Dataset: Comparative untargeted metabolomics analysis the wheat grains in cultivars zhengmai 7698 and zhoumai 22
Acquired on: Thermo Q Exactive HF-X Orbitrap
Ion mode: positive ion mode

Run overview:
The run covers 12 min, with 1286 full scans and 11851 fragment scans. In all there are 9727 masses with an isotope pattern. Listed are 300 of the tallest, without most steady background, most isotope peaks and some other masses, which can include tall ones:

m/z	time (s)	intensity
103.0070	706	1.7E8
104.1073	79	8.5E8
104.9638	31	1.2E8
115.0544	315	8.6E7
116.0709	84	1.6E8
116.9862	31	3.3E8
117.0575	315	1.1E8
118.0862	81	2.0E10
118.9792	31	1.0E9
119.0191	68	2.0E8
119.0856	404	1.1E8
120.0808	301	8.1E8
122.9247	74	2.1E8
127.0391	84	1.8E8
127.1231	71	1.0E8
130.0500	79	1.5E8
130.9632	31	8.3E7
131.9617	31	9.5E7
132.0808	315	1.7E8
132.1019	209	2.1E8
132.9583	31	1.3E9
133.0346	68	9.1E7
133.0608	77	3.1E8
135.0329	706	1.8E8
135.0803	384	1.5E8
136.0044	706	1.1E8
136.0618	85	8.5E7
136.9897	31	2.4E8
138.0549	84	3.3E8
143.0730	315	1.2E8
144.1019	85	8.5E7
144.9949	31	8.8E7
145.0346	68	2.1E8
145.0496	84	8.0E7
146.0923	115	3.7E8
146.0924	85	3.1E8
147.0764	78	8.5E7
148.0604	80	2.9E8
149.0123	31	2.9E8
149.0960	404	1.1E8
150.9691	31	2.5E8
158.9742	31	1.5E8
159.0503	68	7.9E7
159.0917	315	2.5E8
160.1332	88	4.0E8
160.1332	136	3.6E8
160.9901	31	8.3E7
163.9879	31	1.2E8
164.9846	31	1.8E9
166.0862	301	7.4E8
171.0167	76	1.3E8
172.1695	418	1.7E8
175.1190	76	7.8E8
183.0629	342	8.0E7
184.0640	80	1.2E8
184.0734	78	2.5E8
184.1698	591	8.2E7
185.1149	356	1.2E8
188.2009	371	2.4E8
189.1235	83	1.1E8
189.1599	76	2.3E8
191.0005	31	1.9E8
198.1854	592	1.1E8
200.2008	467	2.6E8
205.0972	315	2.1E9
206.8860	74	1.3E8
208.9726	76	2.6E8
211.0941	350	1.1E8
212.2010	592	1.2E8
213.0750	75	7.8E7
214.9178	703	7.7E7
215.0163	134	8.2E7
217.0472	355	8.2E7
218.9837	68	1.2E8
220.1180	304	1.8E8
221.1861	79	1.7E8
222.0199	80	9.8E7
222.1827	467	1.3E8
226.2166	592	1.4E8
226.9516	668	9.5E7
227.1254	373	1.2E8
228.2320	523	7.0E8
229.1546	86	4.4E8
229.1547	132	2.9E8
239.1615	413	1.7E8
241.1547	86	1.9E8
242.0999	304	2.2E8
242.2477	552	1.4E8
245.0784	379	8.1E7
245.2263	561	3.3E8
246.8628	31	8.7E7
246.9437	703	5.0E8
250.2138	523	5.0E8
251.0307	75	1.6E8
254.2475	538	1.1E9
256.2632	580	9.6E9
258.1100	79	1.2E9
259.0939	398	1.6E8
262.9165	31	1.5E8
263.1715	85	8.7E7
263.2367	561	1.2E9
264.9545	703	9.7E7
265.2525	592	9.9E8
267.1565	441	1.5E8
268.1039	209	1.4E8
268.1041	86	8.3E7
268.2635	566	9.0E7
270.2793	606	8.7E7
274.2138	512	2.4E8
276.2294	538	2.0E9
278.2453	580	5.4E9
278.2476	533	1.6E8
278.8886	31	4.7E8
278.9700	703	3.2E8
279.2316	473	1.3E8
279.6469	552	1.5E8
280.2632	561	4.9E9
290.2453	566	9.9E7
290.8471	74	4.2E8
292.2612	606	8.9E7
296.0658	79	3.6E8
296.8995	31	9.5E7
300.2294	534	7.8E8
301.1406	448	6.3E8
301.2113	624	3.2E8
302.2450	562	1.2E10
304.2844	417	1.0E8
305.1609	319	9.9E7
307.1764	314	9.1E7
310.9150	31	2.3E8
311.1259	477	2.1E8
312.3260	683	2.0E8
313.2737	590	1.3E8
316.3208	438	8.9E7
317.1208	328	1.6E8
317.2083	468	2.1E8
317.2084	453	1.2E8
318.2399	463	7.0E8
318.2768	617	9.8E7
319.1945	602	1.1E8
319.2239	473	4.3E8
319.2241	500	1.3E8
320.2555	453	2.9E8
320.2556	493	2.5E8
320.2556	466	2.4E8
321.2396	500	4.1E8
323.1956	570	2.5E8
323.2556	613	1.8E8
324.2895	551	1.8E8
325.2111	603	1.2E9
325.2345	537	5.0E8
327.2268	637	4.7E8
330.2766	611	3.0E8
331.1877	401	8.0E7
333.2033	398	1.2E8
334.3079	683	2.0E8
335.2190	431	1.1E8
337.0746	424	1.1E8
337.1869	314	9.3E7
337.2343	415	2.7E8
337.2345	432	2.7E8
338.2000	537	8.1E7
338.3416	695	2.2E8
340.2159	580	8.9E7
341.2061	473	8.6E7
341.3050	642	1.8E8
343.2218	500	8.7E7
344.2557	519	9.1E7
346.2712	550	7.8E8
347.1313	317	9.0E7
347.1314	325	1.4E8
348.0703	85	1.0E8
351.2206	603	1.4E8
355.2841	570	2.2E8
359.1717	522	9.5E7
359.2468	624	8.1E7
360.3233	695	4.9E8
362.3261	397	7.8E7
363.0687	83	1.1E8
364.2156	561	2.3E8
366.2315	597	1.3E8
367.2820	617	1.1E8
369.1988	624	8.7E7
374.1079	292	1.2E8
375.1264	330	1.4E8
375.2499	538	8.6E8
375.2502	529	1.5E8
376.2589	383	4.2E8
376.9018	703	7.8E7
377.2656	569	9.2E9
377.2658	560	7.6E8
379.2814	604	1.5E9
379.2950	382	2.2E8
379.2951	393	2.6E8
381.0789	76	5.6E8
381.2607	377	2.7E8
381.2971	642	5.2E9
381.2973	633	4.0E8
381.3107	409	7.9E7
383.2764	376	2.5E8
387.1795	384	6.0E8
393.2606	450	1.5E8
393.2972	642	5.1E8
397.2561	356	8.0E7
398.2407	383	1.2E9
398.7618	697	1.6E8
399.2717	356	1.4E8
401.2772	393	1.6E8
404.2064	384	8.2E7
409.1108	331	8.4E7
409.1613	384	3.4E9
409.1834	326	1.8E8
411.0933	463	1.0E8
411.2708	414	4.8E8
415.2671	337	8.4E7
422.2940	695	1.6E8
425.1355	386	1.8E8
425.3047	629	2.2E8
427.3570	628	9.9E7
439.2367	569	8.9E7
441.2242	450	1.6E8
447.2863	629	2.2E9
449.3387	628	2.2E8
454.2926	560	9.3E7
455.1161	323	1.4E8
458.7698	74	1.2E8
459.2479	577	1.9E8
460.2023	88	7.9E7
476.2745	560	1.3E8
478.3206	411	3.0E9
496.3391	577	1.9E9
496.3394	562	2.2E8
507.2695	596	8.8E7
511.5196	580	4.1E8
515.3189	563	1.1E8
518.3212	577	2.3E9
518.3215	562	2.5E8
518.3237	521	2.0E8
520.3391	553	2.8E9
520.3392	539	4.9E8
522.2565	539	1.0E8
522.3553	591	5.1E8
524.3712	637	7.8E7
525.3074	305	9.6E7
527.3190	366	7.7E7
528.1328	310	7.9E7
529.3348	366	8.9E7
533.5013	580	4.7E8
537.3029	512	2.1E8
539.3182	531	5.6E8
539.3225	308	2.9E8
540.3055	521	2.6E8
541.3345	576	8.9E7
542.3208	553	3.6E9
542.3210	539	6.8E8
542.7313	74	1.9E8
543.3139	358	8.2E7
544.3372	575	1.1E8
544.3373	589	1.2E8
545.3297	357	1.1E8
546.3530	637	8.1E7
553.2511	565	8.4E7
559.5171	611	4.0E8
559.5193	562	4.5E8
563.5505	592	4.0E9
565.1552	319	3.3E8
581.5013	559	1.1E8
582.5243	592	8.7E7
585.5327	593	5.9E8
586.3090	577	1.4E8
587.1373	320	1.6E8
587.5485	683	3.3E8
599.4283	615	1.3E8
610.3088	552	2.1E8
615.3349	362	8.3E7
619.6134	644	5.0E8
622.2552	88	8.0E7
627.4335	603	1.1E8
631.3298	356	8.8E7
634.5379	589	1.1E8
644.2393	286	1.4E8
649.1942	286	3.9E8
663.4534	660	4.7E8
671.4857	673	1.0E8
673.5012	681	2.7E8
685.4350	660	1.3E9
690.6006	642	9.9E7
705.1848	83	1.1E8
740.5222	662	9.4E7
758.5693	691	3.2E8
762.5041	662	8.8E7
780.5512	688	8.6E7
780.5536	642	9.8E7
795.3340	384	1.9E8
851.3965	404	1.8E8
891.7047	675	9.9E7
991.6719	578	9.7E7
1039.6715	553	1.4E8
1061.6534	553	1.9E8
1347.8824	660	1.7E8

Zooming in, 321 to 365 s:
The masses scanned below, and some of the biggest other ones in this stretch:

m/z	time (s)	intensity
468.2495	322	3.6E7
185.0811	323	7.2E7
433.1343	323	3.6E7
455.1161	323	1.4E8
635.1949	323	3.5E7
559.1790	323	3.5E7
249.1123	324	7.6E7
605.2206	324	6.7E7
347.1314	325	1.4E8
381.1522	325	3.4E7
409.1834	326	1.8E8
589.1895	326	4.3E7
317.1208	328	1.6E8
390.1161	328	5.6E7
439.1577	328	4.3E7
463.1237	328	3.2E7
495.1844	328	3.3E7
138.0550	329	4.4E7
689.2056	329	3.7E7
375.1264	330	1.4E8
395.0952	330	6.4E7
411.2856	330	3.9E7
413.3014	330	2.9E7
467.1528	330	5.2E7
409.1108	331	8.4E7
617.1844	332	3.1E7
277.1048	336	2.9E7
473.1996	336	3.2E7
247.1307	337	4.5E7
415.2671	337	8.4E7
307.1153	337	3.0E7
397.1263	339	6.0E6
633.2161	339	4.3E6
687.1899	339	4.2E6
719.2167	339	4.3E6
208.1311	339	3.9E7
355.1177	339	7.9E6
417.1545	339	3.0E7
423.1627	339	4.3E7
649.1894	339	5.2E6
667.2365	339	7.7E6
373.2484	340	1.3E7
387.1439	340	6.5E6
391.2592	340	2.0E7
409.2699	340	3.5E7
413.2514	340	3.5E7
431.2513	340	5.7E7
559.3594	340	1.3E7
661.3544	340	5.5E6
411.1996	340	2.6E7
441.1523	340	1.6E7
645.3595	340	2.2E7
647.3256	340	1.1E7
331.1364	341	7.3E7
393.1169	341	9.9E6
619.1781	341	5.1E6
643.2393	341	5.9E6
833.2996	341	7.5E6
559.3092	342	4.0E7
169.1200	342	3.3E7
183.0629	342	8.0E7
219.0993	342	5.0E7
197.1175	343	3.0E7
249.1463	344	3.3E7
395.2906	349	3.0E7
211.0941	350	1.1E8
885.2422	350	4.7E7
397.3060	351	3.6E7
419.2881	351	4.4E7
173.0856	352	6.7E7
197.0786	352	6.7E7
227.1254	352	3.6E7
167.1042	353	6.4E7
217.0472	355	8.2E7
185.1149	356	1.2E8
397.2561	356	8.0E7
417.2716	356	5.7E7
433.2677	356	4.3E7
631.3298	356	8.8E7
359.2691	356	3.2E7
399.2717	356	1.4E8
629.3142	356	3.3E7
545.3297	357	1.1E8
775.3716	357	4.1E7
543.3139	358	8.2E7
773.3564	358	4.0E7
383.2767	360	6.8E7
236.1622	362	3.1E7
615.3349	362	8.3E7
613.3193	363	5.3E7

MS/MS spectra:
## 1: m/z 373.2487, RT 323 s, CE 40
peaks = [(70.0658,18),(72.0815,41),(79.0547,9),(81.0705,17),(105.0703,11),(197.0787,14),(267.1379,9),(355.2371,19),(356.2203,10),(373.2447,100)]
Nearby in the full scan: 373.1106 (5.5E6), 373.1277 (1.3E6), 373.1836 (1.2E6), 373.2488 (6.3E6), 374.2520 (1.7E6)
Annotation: Small ions: 105.0703 C8H9+, 81.0705 C6H9+, 79.0547 C6H7+, 72.0815 C4H10N+, 70.0658 C4H8N+. The spectrum may be mixed.

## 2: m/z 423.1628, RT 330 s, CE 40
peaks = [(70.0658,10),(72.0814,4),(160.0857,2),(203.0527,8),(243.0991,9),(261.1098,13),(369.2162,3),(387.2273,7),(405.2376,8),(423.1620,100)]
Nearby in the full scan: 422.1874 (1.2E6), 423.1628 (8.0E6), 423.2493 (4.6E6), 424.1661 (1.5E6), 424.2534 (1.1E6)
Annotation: Neutral losses: C6H10O5 to 261.1098, C6H12O6 to 243.0991. Small ions: 72.0814 C4H10N+, 70.0658 C4H8N+.

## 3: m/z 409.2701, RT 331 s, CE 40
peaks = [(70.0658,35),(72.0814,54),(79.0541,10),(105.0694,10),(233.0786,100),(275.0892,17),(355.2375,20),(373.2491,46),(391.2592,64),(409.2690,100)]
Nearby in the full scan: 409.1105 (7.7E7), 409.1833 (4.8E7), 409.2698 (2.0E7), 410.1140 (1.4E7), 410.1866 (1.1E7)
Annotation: Ion formula probably C22H37N2O5+. (p = 0.66) The spectrum may be mixed.
Peak formulas, by exact mass: 70.0658 C4H8N+ | 72.0814 C4H10N+ | 79.0541 C6H7+ | 105.0694 C8H9+ | 355.2375 C22H31N2O2+ (3 H2O lost) | 373.2491 C22H33N2O3+ (2 H2O lost) | 391.2592 C22H35N2O4+ (H2O lost) | 409.2690 C22H37N2O5+ precursor

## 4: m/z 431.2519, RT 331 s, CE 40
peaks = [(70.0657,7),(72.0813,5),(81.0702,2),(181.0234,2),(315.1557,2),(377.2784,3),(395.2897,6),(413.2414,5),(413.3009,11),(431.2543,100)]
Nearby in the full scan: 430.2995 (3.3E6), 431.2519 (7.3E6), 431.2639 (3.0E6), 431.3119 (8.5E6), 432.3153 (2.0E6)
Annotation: Elutes with scan 3, and the two masses fit one molecule, C22H36N2O5, as [M+H]+ there and [M+Na]+ here. From this scan alone: Neutral losses: H2O to 413.2414. Small ions: 81.0702 C6H9+, 72.0813 C4H10N+, 70.0657 C4H8N+. The spectrum may be mixed.

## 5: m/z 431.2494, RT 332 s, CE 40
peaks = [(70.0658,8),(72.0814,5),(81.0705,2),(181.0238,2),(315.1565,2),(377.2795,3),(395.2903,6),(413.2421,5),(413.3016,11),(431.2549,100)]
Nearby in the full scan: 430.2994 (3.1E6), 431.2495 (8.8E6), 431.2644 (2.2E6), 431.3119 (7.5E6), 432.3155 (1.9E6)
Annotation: Appears at about the same time as scan 3, and together they fit one molecule, C22H36N2O5, as [M+H]+ there and [M+Na]+ here. Going by this scan only: Small ions: 81.0705 C6H9+, 72.0814 C4H10N+, 70.0658 C4H8N+. The spectrum may be mixed.

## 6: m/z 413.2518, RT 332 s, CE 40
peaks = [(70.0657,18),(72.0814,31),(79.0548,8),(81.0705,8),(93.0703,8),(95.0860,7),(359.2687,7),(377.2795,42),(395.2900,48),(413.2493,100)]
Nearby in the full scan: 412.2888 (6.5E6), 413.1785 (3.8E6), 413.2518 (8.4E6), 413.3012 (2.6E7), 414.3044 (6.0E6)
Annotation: Small ions: 95.0860 C7H11+, 93.0703 C7H9+, 81.0705 C6H9+, 79.0548 C6H7+, 72.0814 C4H10N+, 70.0657 C4H8N+. The spectrum may be mixed.

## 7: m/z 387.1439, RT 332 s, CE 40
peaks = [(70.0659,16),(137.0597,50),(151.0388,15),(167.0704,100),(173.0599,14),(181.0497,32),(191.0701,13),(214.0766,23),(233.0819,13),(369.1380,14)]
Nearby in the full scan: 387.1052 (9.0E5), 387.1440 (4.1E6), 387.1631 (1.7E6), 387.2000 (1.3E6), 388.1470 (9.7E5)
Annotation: Small ions: 70.0659 C4H8N+. The spectrum may be mixed.

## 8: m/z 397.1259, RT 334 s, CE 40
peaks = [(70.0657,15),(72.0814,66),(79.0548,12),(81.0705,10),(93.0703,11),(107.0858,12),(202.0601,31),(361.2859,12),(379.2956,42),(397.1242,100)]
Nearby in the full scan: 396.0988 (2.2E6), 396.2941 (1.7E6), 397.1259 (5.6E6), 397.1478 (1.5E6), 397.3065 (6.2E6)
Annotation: Small ions: 107.0858 C8H11+, 93.0703 C7H9+, 81.0705 C6H9+, 79.0548 C6H7+, 72.0814 C4H10N+, 70.0657 C4H8N+. The spectrum may be mixed.

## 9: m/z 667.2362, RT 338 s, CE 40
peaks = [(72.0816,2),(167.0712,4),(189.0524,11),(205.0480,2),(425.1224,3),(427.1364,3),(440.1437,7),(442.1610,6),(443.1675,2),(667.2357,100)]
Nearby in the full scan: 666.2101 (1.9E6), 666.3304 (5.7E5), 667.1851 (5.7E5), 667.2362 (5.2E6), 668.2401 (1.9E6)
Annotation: Ion C33H40NaO13+, likely [M+Na]+ of C33H40O13; structure open. (p = 0.91). Class: Furanoid lignans. A better scan would help confirm this.
Candidates for C33H40O13 [M+Na]+, with the chance of each: COc1cc(C2OCC3C(c4cc(OC)c(OC(CO)C(O)c5ccc(OC)c(O)c5OC)c(OC)c4)OCC23)cc(OC)c1O: 5% | COc1cc(C(O)C(CO)Oc2c(OC)cc(C3OCC4C(c5cc(OC)c(O)c(OC)c5)OCC34)cc2OC)cc(OC)c1O: 4% | COc1cc(CC2COC(c3cc(OC)c(OC(CO)C(=O)c4cc(OC)c(O)c(OC)c4)c(OC)c3)C2CO)cc(OC)c1O (in silico): 3% | other: 88%
Peak formulas, by exact mass: 167.0712 C9H11O3+ | 189.0524 C9H10NaO3+ | 205.0480 C9H10NaO4+ | 425.1224 C21H22NaO8+ | 427.1364 C21H24NaO8+ | 440.1437 C22H25NaO8+• | 442.1610 C22H27NaO8+• | 443.1675 C22H28NaO8+ | 667.2357 C33H40NaO13+ precursor

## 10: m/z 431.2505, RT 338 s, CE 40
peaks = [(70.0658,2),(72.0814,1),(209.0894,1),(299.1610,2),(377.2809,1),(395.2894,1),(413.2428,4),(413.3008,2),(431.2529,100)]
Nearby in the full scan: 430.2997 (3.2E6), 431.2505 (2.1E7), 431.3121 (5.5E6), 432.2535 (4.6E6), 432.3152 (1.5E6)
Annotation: Elutes with scan 3, and together they fit one molecule, C22H36N2O5, as [M+H]+ there and [M+Na]+ here. From this scan alone: Ion formula probably C19H35N4O7+. This spectrum alone may not be enough to confirm it.

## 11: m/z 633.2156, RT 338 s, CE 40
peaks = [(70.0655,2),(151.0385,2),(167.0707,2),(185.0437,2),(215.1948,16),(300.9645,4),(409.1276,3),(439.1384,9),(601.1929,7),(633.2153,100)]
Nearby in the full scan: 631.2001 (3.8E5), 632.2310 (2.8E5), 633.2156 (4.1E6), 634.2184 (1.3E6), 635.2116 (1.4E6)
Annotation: Neutral losses: CH4O to 601.1929. Small ions: 70.0655 C4H8N+.

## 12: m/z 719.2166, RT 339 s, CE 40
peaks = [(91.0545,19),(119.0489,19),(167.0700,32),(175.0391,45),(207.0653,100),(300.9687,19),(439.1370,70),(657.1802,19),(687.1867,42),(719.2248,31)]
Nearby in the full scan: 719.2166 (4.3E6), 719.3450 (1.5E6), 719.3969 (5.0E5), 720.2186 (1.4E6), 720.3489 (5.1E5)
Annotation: Ion formula probably C34H39O17+. This ion alone may not settle the call. (p = 0.62).
Peak formulas, by exact mass: 91.0545 C7H7+ | 119.0489 C8H7O+ | 167.0700 C9H11O3+ | 175.0391 C10H7O3+ | 207.0653 C11H11O4+ | 719.2248 C34H39O17+ precursor

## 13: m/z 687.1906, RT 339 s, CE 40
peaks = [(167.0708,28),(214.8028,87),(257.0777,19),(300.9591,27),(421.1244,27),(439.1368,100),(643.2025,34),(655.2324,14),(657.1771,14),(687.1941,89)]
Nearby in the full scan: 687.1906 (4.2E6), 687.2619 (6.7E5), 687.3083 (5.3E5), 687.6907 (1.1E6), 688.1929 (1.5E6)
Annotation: Ion formula probably C31H36NaO16+. (p = 0.71).
Peak formulas, by exact mass: 167.0708 C9H11O3+ | 439.1368 C22H24NaO8+ | 643.2025 C30H36NaO14+ (CO2 lost) | 687.1941 C31H36NaO16+ precursor

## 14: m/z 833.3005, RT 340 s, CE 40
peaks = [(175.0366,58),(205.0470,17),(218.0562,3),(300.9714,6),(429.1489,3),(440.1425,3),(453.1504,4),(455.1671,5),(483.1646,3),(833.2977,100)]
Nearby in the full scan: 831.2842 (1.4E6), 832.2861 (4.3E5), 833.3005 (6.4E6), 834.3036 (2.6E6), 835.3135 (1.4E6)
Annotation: Ion C42H50NaO16+, likely [M+Na]+ of C42H50O16; structure open. (p = 0.80).
Candidates for C42H50O16 [M+Na]+, with the chance of each: COc1cc(C(O)C(CO)Oc2c(OC)cc(C3OCC4C(c5cc(OC)c(OC(CO)C(O)c6ccc(O)c(OC)c6)c(OC)c5)OCC34)cc2OC)ccc1O: 22% | COc1cc(C(O)C(CO)Oc2ccc(C(O)C(CO)Oc3c(OC)cc(C4OCC5C(c6cc(OC)c(O)c(OC)c6)OCC45)cc3OC)cc2OC)ccc1O: 6% | COc1cc(C(O)C(CO)Oc2c(OC)cc(C(O)C(CO)Oc3c(OC)cc(C4Oc5c(OC)cc(C=CCO)cc5C4CO)cc3OC)cc2OC)ccc1O: 5% | COc1cc(C(O)C(CO)Oc2c(OC)cc(C3OCC4C(c5cc(OC)c(OC(CO)C(O)c6cccc(O)c6OC)c(OC)c5)OCC34)cc2OC)ccc1O: 4% | other: 63%
Peak formulas, by exact mass: 175.0366 C8H8NaO3+ | 205.0470 C9H10NaO4+ | 453.1504 C32H21O3+ | 833.2977 C42H50NaO16+ precursor

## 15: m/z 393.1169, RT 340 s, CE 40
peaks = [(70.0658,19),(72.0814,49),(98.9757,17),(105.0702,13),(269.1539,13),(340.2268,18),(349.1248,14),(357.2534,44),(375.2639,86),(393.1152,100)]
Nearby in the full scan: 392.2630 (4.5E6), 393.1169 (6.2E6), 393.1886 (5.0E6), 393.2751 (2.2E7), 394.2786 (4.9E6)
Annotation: Small ions: 105.0702 C8H9+, 72.0814 C4H10N+, 70.0658 C4H8N+. The spectrum may be mixed.

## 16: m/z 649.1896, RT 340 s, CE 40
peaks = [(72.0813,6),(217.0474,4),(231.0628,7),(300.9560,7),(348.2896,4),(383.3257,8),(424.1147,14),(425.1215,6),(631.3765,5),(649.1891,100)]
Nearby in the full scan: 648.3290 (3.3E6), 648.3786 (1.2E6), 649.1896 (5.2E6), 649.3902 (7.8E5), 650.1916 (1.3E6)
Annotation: Small ions: 72.0813 C4H10N+.

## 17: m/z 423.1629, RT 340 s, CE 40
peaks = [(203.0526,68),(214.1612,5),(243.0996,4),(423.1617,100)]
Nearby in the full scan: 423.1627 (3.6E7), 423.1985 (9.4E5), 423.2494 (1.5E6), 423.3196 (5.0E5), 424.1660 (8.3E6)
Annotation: Ion C19H28NaO9+, likely [M+Na]+ of C19H28O9; structure open. (p = 0.85).
Peak formulas, by exact mass: 203.0526 C6H12NaO6+ | 243.0996 C13H16NaO3+ (C6H12O6 lost) | 423.1617 C19H28NaO9+ precursor

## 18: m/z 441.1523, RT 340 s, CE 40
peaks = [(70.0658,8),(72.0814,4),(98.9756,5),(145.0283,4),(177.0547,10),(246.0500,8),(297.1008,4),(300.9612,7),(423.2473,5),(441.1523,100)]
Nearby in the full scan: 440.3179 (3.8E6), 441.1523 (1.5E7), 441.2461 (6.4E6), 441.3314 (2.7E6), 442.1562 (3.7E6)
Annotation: Small ions: 72.0814 C4H10N+, 70.0658 C4H8N+.

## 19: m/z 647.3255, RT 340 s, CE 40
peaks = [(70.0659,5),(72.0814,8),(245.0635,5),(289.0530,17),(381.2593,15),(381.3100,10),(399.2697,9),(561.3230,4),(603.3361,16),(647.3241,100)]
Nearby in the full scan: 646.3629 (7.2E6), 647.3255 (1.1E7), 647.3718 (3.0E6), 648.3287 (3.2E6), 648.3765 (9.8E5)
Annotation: Ion formula probably C27H47N6O12+. This spectrum alone may not be enough to confirm it. (p = 0.66).
Peak formulas, by exact mass: 70.0659 C4H8N+ | 72.0814 C4H10N+ | 245.0635 C6H9N6O5+ | 381.3100 C20H39N5O2+• | 603.3361 C26H47N6O10+ (CO2 lost) | 647.3241 C27H47N6O12+ precursor

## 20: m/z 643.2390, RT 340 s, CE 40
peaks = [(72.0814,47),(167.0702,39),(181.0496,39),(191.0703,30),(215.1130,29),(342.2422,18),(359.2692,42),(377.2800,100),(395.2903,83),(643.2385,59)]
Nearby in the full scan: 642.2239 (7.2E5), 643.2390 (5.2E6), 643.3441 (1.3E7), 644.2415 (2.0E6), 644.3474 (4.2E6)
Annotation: Small ions: 72.0814 C4H10N+. The spectrum may be mixed.

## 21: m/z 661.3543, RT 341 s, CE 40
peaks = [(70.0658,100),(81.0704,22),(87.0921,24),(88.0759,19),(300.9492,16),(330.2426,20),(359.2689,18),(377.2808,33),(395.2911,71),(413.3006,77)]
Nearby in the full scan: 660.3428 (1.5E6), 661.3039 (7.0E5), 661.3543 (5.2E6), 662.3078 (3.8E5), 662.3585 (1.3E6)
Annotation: Small ions: 88.0759 C4H10NO+, 87.0921 C4H11N2+, 81.0704 C6H9+, 70.0658 C4H8N+. Candidate ion formulas, none certain: C31H53N2O13+ 0.21.

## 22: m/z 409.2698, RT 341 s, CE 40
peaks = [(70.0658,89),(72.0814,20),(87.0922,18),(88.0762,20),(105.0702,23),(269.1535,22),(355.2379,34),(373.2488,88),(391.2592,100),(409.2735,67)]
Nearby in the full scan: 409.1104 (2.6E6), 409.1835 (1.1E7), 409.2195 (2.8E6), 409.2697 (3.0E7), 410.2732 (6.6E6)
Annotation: Ion formula probably C22H37N2O5+. A better scan would help confirm this. (p = 0.79).
Peak formulas, by exact mass: 70.0658 C4H8N+ | 72.0814 C4H10N+ | 87.0922 C4H11N2+ | 88.0762 C4H10NO+ | 105.0702 C8H9+ | 355.2379 C22H31N2O2+ (3 H2O lost) | 373.2488 C22H33N2O3+ (2 H2O lost) | 391.2592 C22H35N2O4+ (H2O lost) | 409.2735 C22H37N2O5+ precursor

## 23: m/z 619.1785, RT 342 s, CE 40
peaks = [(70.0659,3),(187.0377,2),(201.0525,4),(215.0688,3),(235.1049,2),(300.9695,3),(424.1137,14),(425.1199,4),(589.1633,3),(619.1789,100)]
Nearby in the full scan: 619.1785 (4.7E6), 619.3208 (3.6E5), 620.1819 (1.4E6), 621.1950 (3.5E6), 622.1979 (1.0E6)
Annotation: Small ions: 70.0659 C4H8N+.

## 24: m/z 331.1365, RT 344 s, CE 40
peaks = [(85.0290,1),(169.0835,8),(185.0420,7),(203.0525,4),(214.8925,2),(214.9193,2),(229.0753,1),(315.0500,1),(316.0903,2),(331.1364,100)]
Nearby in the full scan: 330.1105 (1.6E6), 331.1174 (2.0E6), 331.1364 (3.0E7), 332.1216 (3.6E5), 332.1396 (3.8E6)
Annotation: Ion C13H24NaO8+, likely [M+Na]+ of C13H24O8; structure open. A better scan would help confirm this. (p = 0.91).
Peak formulas, by exact mass: 85.0290 C4H5O2+ | 169.0835 C7H14NaO3+ (C6H10O5 lost) | 185.0420 C6H10NaO5+ (C7H14O3 lost) | 203.0525 C6H12NaO6+ (C7H12O2 lost) | 331.1364 C13H24NaO8+ precursor

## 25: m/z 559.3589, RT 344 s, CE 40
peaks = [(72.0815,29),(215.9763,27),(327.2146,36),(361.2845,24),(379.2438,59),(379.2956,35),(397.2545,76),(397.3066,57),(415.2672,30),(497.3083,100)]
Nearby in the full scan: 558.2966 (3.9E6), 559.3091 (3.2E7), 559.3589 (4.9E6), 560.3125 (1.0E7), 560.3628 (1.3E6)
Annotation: Neutral losses: C6H10O5 to 397.3066, C6H12O6 to 379.2956. Small ions: 72.0815 C4H10N+. The spectrum may be mixed.

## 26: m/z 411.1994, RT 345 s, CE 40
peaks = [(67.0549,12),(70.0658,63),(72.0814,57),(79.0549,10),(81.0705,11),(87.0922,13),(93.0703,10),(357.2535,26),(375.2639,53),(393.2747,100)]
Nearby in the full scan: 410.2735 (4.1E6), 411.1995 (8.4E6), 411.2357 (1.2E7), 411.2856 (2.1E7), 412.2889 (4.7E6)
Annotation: Small ions: 93.0703 C7H9+, 87.0922 C4H11N2+, 81.0705 C6H9+, 79.0549 C6H7+, 72.0814 C4H10N+, 70.0658 C4H8N+, 67.0549 C5H7+. The spectrum may be mixed.

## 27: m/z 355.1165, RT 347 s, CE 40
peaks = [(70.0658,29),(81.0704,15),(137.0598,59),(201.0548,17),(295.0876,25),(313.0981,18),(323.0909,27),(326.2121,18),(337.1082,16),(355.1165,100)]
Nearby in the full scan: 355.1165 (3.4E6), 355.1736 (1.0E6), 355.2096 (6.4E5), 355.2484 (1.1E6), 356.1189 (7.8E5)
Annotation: Neutral losses: CH4O to 323.0909. Candidate ion formulas, none certain: C12H23N2O8S+ 0.69. Top candidate: [M+H]+ of C12H22N2O8S. Assuming C12H23N2O8S+: assigned product ions: 337.1082 C12H21N2O7S+, 323.0909 C11H19N2O7S+, 201.0548 C4H13N2O5S+, 137.0598 C8H9O2+, 81.0704 C6H9+, 70.0658 C4H8N+. The spectrum may be mixed.

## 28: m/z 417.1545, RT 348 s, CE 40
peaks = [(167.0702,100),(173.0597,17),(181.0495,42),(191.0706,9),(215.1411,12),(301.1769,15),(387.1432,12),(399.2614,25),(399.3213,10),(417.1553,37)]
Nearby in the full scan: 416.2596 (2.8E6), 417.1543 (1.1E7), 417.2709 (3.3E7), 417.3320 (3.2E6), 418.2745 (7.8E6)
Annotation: Ion C22H25O8+, likely [M+H]+ of C22H24O8; structure open. (p = 0.78) The spectrum may be mixed.
Candidates for C22H26O9 [M+H-H2O]+, with the chance of each: Ciwujiatone, COc1cc(C(=O)C2COC(c3cc(OC)c(O)c(OC)c3)C2CO)cc(OC)c1O: 10% | other: 90%
Peak formulas, by exact mass: 167.0702 C9H11O3+ | 173.0597 C11H9O2+ | 181.0495 C9H9O4+ | 191.0706 C11H11O3+ | 417.1553 C22H25O8+ precursor

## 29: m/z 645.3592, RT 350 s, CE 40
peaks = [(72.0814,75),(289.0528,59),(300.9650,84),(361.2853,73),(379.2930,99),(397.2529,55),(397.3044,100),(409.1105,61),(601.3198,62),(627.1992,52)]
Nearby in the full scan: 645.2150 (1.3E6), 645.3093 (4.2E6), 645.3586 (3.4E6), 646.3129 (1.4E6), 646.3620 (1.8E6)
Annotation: Small ions: 72.0814 C4H10N+. The spectrum may be mixed.

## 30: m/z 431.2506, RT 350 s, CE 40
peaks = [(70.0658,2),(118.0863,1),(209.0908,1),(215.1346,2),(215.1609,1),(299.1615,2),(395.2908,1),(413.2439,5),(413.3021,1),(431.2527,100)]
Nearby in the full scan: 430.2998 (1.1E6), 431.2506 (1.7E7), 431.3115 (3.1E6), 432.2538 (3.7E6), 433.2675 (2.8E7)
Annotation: This mass peaks at the same time as that of scan 3, and together they fit one molecule, C22H36N2O5, as [M+H]+ there and [M+Na]+ here. So this ion is probably C22H36N2NaO5+.
Peak formulas, by exact mass: 70.0658 C4H8N+ | 118.0863 C5H12NO2+ | 209.0908 C8H14N2NaO3+ | 413.2439 C22H34N2NaO4+ (H2O lost) | 431.2527 C22H36N2NaO5+ precursor

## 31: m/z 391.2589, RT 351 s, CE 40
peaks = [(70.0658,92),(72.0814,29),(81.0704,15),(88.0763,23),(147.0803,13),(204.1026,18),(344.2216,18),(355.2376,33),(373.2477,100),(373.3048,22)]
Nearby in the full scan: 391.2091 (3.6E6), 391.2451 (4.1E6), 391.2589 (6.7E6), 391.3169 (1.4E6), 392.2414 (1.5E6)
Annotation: This mass peaks at the same time as that of scan 3, and together they fit one molecule, C22H36N2O5, as [M+H]+ there and [M+H-H2O]+ here. Without that clue: Neutral losses: 2 H2O to 355.2376. Small ions: 88.0763 C4H10NO+, 81.0704 C6H9+, 72.0814 C4H10N+, 70.0658 C4H8N+. The spectrum may be mixed.

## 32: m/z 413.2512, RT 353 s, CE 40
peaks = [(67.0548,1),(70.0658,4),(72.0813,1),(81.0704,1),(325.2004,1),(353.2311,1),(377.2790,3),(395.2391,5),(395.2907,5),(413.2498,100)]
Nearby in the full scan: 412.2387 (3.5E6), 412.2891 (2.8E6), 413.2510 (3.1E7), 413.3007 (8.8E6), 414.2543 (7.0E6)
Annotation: Neutral losses: C2H4O2 to 353.2311. Small ions: 81.0704 C6H9+, 72.0813 C4H10N+, 70.0658 C4H8N+, 67.0548 C5H7+.

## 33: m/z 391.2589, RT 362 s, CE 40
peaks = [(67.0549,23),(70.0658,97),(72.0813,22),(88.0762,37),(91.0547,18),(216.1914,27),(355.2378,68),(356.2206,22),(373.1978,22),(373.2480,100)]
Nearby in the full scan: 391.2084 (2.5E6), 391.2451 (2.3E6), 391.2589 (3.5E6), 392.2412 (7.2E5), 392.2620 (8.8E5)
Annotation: This mass peaks at the same time as that of scan 3, and the two masses fit one molecule, C22H36N2O5, as [M+H]+ there and [M+H-H2O]+ here. Without that clue: Neutral losses: 2 H2O to 355.2378. Small ions: 91.0547 C7H7+, 88.0762 C4H10NO+, 72.0813 C4H10N+, 70.0658 C4H8N+, 67.0549 C5H7+. The spectrum may be mixed.

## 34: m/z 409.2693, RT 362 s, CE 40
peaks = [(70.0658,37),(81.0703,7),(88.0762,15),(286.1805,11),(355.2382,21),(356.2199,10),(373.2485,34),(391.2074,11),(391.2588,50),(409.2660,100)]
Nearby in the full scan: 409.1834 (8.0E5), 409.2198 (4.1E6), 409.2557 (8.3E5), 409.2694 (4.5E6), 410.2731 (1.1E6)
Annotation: Neutral losses: H2O to 391.2588, 2 H2O to 373.2485, 3 H2O to 355.2382. Candidate ion formulas, none certain: C22H37N2O5+ 0.96. Top candidate: [M+H]+ of C22H36N2O5. Assuming C22H37N2O5+: assigned product ions: 391.2588 C22H35N2O4+, 373.2485 C22H33N2O3+, 355.2382 C22H31N2O2+, 88.0762 C4H10NO+, 81.0703 C6H9+, 70.0658 C4H8N+. The spectrum may be mixed.

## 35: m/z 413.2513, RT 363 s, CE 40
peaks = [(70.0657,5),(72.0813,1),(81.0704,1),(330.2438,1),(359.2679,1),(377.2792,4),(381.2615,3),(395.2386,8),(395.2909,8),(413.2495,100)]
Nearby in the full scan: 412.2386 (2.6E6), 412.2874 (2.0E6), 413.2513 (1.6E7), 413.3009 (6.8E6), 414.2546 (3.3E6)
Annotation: Small ions: 81.0704 C6H9+, 72.0813 C4H10N+, 70.0657 C4H8N+.

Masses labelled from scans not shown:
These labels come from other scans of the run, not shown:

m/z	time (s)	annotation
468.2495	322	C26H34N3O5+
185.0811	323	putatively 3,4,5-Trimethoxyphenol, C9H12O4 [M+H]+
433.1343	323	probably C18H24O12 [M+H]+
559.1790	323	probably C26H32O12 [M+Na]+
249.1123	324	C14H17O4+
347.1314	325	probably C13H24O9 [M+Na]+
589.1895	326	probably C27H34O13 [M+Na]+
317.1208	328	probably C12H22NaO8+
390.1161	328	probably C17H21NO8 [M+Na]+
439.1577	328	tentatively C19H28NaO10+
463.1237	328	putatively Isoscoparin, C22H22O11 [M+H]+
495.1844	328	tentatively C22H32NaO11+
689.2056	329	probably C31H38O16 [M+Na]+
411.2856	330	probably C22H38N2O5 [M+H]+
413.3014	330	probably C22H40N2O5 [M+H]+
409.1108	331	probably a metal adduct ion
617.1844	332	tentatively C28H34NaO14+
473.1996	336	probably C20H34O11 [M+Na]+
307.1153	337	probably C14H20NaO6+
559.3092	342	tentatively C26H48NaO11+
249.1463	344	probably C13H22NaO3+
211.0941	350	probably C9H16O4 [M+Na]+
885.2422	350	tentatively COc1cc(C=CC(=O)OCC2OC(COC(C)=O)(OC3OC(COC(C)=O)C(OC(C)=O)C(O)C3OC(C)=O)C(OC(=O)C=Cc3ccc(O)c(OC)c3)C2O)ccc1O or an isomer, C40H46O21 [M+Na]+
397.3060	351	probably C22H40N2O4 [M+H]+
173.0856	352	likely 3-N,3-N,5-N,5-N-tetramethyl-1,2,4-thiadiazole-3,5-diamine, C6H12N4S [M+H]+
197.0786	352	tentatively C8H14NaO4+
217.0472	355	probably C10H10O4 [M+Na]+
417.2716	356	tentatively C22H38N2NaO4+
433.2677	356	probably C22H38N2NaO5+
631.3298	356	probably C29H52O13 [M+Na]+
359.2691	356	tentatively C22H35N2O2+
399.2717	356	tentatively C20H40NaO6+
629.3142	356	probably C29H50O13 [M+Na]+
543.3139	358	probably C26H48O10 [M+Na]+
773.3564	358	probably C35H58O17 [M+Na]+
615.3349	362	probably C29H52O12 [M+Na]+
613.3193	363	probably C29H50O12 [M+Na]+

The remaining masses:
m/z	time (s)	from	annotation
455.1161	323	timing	probably [M+Na]+ of the molecule that gives 433.1343 (C18H24O12)
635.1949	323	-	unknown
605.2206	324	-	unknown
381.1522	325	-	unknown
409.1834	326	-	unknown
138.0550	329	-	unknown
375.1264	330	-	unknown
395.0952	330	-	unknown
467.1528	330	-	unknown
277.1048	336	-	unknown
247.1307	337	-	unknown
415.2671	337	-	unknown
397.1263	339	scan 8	unknown
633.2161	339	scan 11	unknown
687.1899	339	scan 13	tentatively C31H36NaO16+
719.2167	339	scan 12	tentatively C34H39O17+
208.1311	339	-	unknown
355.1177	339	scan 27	unknown
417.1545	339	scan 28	probably C22H24O8 [M+H]+ (the spectrum may be mixed)
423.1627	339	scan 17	probably C19H28O9 [M+Na]+
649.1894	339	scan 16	unknown
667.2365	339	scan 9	probably C33H40O13 [M+Na]+
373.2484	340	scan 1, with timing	probably [M+H-2H2O]+ of the molecule that gives 409.2699 (tentatively C22H36N2O5)
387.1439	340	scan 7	unknown
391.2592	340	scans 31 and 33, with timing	probably [M+H-H2O]+ of the molecule that gives 409.2699 (tentatively C22H36N2O5)
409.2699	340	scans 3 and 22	tentatively C22H37N2O5+ (the spectrum may be mixed), which with 391.2592 and 373.2484 fits [M+H]+ of C22H36N2O5
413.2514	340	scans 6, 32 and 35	unknown
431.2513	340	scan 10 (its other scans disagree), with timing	tentatively C19H35N4O7+, though it may just be [M+Na]+ of the molecule that gives 409.2699 (tentatively C22H36N2O5)
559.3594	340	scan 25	unknown
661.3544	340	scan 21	unknown
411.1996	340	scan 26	unknown
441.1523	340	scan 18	unknown
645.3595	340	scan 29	unknown
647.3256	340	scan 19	tentatively C27H47N6O12+
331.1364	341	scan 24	probably C13H24O8 [M+Na]+
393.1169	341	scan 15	unknown
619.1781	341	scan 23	unknown
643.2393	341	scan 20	unknown
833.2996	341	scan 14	probably C42H50O16 [M+Na]+
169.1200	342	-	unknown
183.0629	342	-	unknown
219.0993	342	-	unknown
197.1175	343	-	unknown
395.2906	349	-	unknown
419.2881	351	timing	probably [M+Na]+ of the molecule that gives 397.3060 (C22H40N2O4)
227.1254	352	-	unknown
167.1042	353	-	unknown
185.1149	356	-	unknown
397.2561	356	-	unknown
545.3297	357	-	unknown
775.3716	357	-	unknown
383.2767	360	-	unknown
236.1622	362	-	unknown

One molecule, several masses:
- At 323 s, 2 masses probably come from one molecule, C18H24O12: 433.1343 [M+H]+ and 455.1161 [M+Na]+.
- At 340 s, 3 masses probably come from one molecule, C22H36N2O5: 409.2699 [M+H]+, 391.2592 [M+H-H2O]+ and 373.2484 [M+H-2H2O]+.
- At 351 s, 2 masses probably come from one molecule, C22H40N2O4: 397.3060 [M+H]+ and 419.2881 [M+Na]+.